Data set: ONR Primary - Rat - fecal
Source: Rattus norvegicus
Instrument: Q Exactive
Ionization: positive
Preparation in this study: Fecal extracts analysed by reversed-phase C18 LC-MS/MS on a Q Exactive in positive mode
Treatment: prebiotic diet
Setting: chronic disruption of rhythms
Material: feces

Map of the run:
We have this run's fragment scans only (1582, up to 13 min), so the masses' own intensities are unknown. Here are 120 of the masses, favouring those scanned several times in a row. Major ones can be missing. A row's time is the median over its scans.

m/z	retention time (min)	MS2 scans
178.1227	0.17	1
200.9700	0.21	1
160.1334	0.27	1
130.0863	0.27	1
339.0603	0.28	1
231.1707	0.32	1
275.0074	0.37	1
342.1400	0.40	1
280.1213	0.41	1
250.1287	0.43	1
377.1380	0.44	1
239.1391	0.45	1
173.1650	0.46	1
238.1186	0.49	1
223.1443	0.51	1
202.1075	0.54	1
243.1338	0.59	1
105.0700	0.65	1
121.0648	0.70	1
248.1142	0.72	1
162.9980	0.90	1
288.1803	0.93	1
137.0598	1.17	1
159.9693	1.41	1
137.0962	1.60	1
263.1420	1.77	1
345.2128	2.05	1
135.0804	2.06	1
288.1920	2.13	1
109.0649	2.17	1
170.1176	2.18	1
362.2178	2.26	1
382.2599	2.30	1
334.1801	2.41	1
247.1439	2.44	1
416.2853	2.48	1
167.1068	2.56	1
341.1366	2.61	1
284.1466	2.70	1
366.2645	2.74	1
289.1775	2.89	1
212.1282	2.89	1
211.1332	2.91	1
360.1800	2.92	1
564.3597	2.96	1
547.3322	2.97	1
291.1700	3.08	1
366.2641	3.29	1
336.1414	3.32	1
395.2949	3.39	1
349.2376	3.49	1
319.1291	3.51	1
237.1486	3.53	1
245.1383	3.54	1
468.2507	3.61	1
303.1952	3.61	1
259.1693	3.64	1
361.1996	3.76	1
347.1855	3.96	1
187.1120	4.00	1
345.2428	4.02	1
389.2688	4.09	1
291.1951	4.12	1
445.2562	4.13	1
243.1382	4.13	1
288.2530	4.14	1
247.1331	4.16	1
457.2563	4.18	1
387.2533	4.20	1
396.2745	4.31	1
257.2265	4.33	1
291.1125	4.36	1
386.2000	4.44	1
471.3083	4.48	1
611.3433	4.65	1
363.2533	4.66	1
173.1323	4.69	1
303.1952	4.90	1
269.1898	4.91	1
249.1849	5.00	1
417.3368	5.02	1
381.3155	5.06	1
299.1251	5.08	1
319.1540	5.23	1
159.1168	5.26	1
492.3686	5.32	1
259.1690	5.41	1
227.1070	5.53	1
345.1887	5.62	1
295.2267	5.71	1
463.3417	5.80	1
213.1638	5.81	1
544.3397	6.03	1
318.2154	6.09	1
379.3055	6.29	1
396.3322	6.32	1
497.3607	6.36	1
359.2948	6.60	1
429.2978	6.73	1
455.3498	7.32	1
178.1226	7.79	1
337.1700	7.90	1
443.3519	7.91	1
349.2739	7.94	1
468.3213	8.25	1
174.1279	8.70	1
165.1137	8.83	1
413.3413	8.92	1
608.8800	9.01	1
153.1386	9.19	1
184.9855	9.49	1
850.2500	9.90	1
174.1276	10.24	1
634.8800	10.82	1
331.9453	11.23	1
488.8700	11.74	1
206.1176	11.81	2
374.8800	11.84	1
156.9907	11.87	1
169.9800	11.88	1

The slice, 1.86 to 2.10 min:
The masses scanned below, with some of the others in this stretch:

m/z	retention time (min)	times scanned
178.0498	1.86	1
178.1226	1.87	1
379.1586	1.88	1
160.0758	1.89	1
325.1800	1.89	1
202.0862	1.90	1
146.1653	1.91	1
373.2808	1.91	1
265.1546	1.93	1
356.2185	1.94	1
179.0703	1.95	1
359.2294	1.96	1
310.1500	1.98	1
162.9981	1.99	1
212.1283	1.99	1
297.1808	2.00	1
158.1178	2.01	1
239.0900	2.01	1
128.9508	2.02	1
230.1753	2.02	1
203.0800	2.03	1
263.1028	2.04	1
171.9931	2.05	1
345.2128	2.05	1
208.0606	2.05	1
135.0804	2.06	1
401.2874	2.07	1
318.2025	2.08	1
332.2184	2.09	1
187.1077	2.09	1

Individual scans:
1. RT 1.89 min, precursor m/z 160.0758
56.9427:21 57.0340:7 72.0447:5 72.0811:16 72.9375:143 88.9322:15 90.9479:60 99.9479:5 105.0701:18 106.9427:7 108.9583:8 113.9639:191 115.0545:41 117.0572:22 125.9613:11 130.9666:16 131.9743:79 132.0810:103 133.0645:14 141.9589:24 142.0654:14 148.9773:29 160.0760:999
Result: The ion is C10H10NO+. This scan alone may not settle the call.

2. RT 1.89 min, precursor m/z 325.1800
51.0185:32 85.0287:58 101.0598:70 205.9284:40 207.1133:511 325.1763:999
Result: Fragments with one fitting formula: 101.0598 C5H9O2+, 85.0287 C4H5O2+. No formula scored well. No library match.

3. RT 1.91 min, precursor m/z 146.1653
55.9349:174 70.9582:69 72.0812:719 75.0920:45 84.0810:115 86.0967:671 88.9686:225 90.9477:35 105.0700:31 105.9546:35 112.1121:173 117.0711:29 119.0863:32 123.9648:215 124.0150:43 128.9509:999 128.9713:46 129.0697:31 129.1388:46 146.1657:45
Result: The ion is C7H20N3+. Much of the strong signal is not assigned to this ion.

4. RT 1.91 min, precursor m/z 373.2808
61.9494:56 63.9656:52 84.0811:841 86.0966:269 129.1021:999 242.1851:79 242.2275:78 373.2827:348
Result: [M+H]+ of C18H36N4O4; a weak lead is Leu-Lys-Leu, CC(C)CC(N)C(=O)NC(CCCCN)C(=O)NC(CC(C)C)C(=O)O or something close to it. Confidence 0.52. Class: Polypeptides.
Peak formulas, by exact mass:
373.2827 C18H37N4O4+ precursor
129.1021 C6H13N2O+
86.0966 C5H12N+
84.0811 C5H10N+

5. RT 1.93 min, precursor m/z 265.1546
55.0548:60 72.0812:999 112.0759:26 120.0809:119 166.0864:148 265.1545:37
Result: [M+H]+ of C14H20N2O3; a weak lead is Valylphenylalanine, CC(C)C(N)C(=O)NC(Cc1ccccc1)C(=O)O or something close to it. Confidence 0.58. Class: Carboxylic acids and derivatives.
Peak formulas, by exact mass:
265.1545 C14H21N2O3+ precursor
166.0864 C9H12NO2+ loss of C5H9NO
120.0809 C8H10N+
72.0812 C4H10N+
55.0548 C4H7+

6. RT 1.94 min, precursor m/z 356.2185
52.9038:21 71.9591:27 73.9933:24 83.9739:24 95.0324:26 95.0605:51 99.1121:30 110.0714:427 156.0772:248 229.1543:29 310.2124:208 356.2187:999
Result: C17H30N3O5+; most likely C17H29N3O5 as [M+H]+. No structure assigned. Confidence 0.80. Class: Carboxylic acids and derivatives. This scan alone may not settle the call.
Peak formulas, by exact mass:
356.2187 C17H30N3O5+ precursor
310.2124 C16H28N3O3+ loss of CH2O2
229.1543 C11H21N2O3+
156.0772 C6H10N3O2+
110.0714 C5H8N3+
95.0605 C5H7N2+

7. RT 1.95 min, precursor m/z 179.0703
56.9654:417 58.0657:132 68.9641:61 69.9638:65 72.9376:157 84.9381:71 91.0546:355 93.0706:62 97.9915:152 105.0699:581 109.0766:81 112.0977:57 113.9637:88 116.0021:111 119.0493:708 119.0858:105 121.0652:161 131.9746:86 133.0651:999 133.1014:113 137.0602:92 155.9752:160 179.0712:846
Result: C10H11O3+; most likely C10H10O3 as [M+H]+. No structure assigned. Confidence 0.87.
Peak formulas, by exact mass:
179.0712 C10H11O3+ precursor
137.0602 C8H9O2+ loss of C2H2O
133.0651 C9H9O+ loss of CH2O2
121.0652 C8H9O+ loss of C2H2O2
119.0493 C8H7O+ loss of C2H4O2
105.0699 C8H9+ loss of C2H2O3
93.0706 C7H9+ loss of C3H2O3
91.0546 C7H7+ loss of C3H4O3
Chance of each structure:
2-Oxo-4-phenylbutyric acid, O=C(O)C(=O)CCc1ccccc1 as [M+H]+, p=9%
Cladosporactone A, CC1(O)C=CC2=CC(=O)OCC2C1O as [M+H-H2O]+, p=4%
other, p=87%

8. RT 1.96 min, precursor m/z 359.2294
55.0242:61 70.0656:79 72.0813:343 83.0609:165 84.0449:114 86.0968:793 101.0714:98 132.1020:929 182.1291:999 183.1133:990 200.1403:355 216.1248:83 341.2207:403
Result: [M+H]+ of C16H30N4O5; a weak lead is Gln-Val-Leu, CC(C)CC(NC(=O)C(NC(=O)C(N)CCC(N)=O)C(C)C)C(=O)O or something close to it. Confidence 0.51.
Peak formulas, by exact mass:
200.1403 C9H18N3O2+
183.1133 C9H15N2O2+
182.1291 C9H16N3O+
132.1020 C6H14NO2+
101.0714 C4H9N2O+
86.0968 C5H12N+
84.0449 C4H6NO+
83.0609 C4H7N2+
72.0813 C4H10N+
70.0656 C4H8N+
Chance of each structure for C16H30N4O5 [M+H]+:
Gln-Val-Leu, CC(C)CC(NC(=O)C(NC(=O)C(N)CCC(N)=O)C(C)C)C(=O)O, p=33%
Gln-Val-Ile, CCC(C)C(NC(=O)C(NC(=O)C(N)CCC(N)=O)C(C)C)C(=O)O, p=12%
other, p=55%

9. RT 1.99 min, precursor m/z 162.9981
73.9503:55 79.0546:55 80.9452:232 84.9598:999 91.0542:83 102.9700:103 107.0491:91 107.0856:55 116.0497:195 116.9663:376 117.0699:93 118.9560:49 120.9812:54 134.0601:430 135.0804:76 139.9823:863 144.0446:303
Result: Reads as inorganic or metal-containing ion. Confidence 0.80.

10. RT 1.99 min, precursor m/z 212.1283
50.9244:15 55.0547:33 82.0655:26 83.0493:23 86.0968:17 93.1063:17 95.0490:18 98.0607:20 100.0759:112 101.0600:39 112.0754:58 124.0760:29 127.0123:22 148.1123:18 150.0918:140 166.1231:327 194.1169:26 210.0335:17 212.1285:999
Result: C11H18NO3+; most likely C11H17NO3 as [M+H]+. No structure assigned. Confidence 0.80.
Peak formulas, by exact mass:
212.1285 C11H18NO3+ precursor
166.1231 C10H16NO+ loss of CH2O2
150.0918 C9H12NO+ loss of C2H6O2
148.1123 C10H14N+ loss of CH2O2 + H2O
124.0760 C7H10NO+ loss of C4H8O2
112.0754 C6H10NO+
101.0600 C5H9O2+
100.0759 C5H10NO+
98.0607 C5H8NO+
95.0490 C6H7O+
86.0968 C5H12N+
83.0493 C5H7O+
82.0655 C5H8N+
55.0547 C4H7+

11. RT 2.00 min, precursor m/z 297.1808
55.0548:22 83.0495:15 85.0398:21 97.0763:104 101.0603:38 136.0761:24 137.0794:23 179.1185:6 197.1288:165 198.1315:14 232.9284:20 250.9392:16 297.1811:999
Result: Best ion formula, uncertain: C15H25N2O4+. Confidence 0.63.
Peak formulas, by exact mass:
297.1811 C15H25N2O4+ precursor
197.1288 C10H17N2O2+
136.0761 C8H10NO+
101.0603 C5H9O2+
97.0763 C5H9N2+
85.0398 C3H5N2O+
83.0495 C5H7O+
55.0548 C4H7+

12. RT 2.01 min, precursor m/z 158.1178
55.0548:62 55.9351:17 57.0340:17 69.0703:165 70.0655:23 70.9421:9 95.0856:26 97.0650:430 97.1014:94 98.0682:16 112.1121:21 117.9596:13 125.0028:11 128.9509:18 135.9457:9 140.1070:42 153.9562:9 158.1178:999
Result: The ion is C8H16NO2+. Confidence 1.00.
Peak formulas, by exact mass:
158.1178 C8H16NO2+ precursor
140.1070 C8H14NO+ loss of H2O
112.1121 C7H14N+ loss of CH2O2
97.1014 C7H13+ loss of CH3NO2
97.0650 C6H9O+ loss of C2H7NO
95.0856 C7H11+ loss of CH5NO2
70.0655 C4H8N+ loss of C4H8O2
69.0703 C5H9+ loss of C3H7NO2
55.0548 C4H7+

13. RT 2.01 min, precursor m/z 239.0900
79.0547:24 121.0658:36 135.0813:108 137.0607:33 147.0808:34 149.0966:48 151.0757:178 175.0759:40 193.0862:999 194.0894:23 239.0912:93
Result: C12H15O5+; most likely C12H14O5 as [M+H]+. No structure assigned. Confidence 0.85.
Peak formulas, by exact mass:
239.0912 C12H15O5+ precursor
193.0862 C11H13O3+ loss of CH2O2
175.0759 C11H11O2+ loss of CH2O2 + H2O
151.0757 C9H11O2+ loss of C3H4O3
149.0966 C10H13O+ loss of C2H2O4
135.0813 C9H11O+

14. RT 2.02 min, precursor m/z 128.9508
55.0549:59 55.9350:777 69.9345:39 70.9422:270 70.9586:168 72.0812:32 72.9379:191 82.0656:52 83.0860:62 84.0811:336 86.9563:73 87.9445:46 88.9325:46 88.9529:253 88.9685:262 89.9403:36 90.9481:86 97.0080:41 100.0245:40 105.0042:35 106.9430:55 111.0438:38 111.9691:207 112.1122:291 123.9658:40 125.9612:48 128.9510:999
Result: Reads as inorganic or metal-containing ion. Confidence 0.80.

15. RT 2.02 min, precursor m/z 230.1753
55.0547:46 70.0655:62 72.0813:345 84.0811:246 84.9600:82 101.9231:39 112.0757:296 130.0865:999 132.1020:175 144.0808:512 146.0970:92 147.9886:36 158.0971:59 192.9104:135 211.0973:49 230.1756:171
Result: C12H24NO3+; most likely C12H23NO3 as [M+H]+. No structure assigned. Confidence 0.82.
Peak formulas, by exact mass:
230.1756 C12H24NO3+ precursor
146.0970 C10H12N+
132.1020 C6H14NO2+ loss of C6H10O
130.0865 C6H12NO2+
112.0757 C6H10NO+
84.0811 C5H10N+
72.0813 C4H10N+
70.0655 C4H8N+
55.0547 C4H7+

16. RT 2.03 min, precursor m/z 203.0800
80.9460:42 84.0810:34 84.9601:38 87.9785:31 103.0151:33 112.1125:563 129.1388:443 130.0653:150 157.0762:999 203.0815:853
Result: C11H11N2O2+; most likely C11H10N2O2 as [M+H]+. No structure assigned. Confidence 0.85.
Peak formulas, by exact mass:
203.0815 C11H11N2O2+ precursor
157.0762 C10H9N2+ loss of CH2O2
130.0653 C9H8N+ loss of C2H3NO2

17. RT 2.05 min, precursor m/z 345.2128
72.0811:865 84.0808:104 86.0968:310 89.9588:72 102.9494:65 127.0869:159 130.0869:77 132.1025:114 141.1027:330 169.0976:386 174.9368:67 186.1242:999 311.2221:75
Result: C15H29N4O5+; most likely C15H28N4O5 as [M+H]+. No structure assigned. Confidence 0.94.
Peak formulas, by exact mass:
186.1242 C8H16N3O2+
169.0976 C8H13N2O2+
141.1027 C7H13N2O+
132.1025 C6H14NO2+
130.0869 C6H12NO2+
127.0869 C6H11N2O+
86.0968 C5H12N+
84.0808 C5H10N+
72.0811 C4H10N+
Chance of each structure for C15H28N4O5 [M+H]+:
Asn-Val-Ile, CCC(C)C(NC(=O)C(NC(=O)C(N)CC(N)=O)C(C)C)C(=O)O, p=11%
Asn-Val-Leu, CC(C)CC(NC(=O)C(NC(=O)C(N)CC(N)=O)C(C)C)C(=O)O, p=5%
other, p=84%

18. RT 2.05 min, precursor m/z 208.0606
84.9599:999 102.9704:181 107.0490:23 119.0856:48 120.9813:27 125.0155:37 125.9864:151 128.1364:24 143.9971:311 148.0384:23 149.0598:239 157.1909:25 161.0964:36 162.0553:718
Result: C10H10NO4+; most likely C10H9NO4 as [M+H]+. No structure assigned. Much of the strong signal is not assigned to this ion.

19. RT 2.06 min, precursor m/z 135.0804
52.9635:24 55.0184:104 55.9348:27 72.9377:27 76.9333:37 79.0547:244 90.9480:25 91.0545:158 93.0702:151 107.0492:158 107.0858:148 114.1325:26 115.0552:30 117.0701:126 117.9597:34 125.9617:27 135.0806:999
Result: The ion is C9H11O+. Confidence 1.00.
Peak formulas, by exact mass:
135.0806 C9H11O+ precursor
117.0701 C9H9+ loss of H2O
107.0858 C8H11+ loss of CO
107.0492 C7H7O+ loss of C2H4
93.0702 C7H9+ loss of C2H2O
91.0545 C7H7+ loss of C2H4O
79.0547 C6H7+ loss of C3H4O
55.0184 C3H3O+ loss of C6H8

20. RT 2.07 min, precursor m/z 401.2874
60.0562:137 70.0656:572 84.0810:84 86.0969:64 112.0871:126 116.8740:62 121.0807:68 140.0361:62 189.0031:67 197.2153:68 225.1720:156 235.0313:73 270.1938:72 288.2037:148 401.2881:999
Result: [M+H]+ of C18H36N6O4; a weak lead is Arg-Ile-Ile, CCC(C)C(NC(=O)C(NC(=O)C(N)CCCN=C(N)N)C(C)CC)C(=O)O or something close to it. Confidence 0.52. Class: Polypeptides.
Peak formulas, by exact mass:
401.2881 C18H37N6O4+ precursor
288.2037 C12H26N5O3+
270.1938 C12H24N5O2+
225.1720 C11H21N4O+
112.0871 C5H10N3+
86.0969 C5H12N+
84.0810 C5H10N+
70.0656 C4H8N+
Chance of each structure for C18H36N6O4 [M+H]+:
Arg-Ile-Ile, CCC(C)C(NC(=O)C(NC(=O)C(N)CCCN=C(N)N)C(C)CC)C(=O)O, p=10%
Arg-Leu-Leu, CC(C)CC(NC(=O)C(CC(C)C)NC(=O)C(N)CCCN=C(N)N)C(=O)O, p=5%
Arg-Leu-Ile, CCC(C)C(NC(=O)C(CC(C)C)NC(=O)C(N)CCCN=C(N)N)C(=O)O, p=4%
other, p=81%

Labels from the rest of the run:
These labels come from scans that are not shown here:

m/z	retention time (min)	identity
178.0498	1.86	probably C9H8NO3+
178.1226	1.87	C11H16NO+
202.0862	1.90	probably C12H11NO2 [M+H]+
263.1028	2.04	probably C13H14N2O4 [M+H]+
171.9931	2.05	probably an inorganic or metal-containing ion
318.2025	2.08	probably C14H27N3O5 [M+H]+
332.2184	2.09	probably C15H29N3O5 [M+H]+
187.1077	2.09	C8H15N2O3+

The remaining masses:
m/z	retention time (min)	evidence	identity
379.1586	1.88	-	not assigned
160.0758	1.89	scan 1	probably C10H10NO+
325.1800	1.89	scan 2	not assigned
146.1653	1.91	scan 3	probably C7H20N3+ (the spectrum may be mixed)
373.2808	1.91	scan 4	tentatively Leu-Lys-Leu or an isomer, C18H36N4O4 [M+H]+
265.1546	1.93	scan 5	tentatively Valylphenylalanine or an isomer, C14H20N2O3 [M+H]+
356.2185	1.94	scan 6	probably C17H29N3O5 [M+H]+
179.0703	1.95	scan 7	probably C10H10O3 [M+H]+
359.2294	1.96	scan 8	tentatively Gln-Val-Leu or an isomer, C16H30N4O5 [M+H]+
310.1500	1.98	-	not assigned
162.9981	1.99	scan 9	probably an inorganic or metal-containing ion
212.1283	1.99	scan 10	probably C11H17NO3 [M+H]+
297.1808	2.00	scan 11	tentatively C15H25N2O4+
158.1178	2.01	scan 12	C8H16NO2+
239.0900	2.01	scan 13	probably C12H14O5 [M+H]+
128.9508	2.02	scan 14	probably an inorganic or metal-containing ion
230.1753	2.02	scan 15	probably C12H23NO3 [M+H]+
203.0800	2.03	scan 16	probably C11H10N2O2 [M+H]+
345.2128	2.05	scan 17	probably C15H28N4O5 [M+H]+
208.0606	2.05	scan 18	probably C10H9NO4 [M+H]+ (the spectrum may be mixed)
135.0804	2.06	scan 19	C9H11O+
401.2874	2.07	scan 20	tentatively Arg-Ile-Ile or an isomer, C18H36N6O4 [M+H]+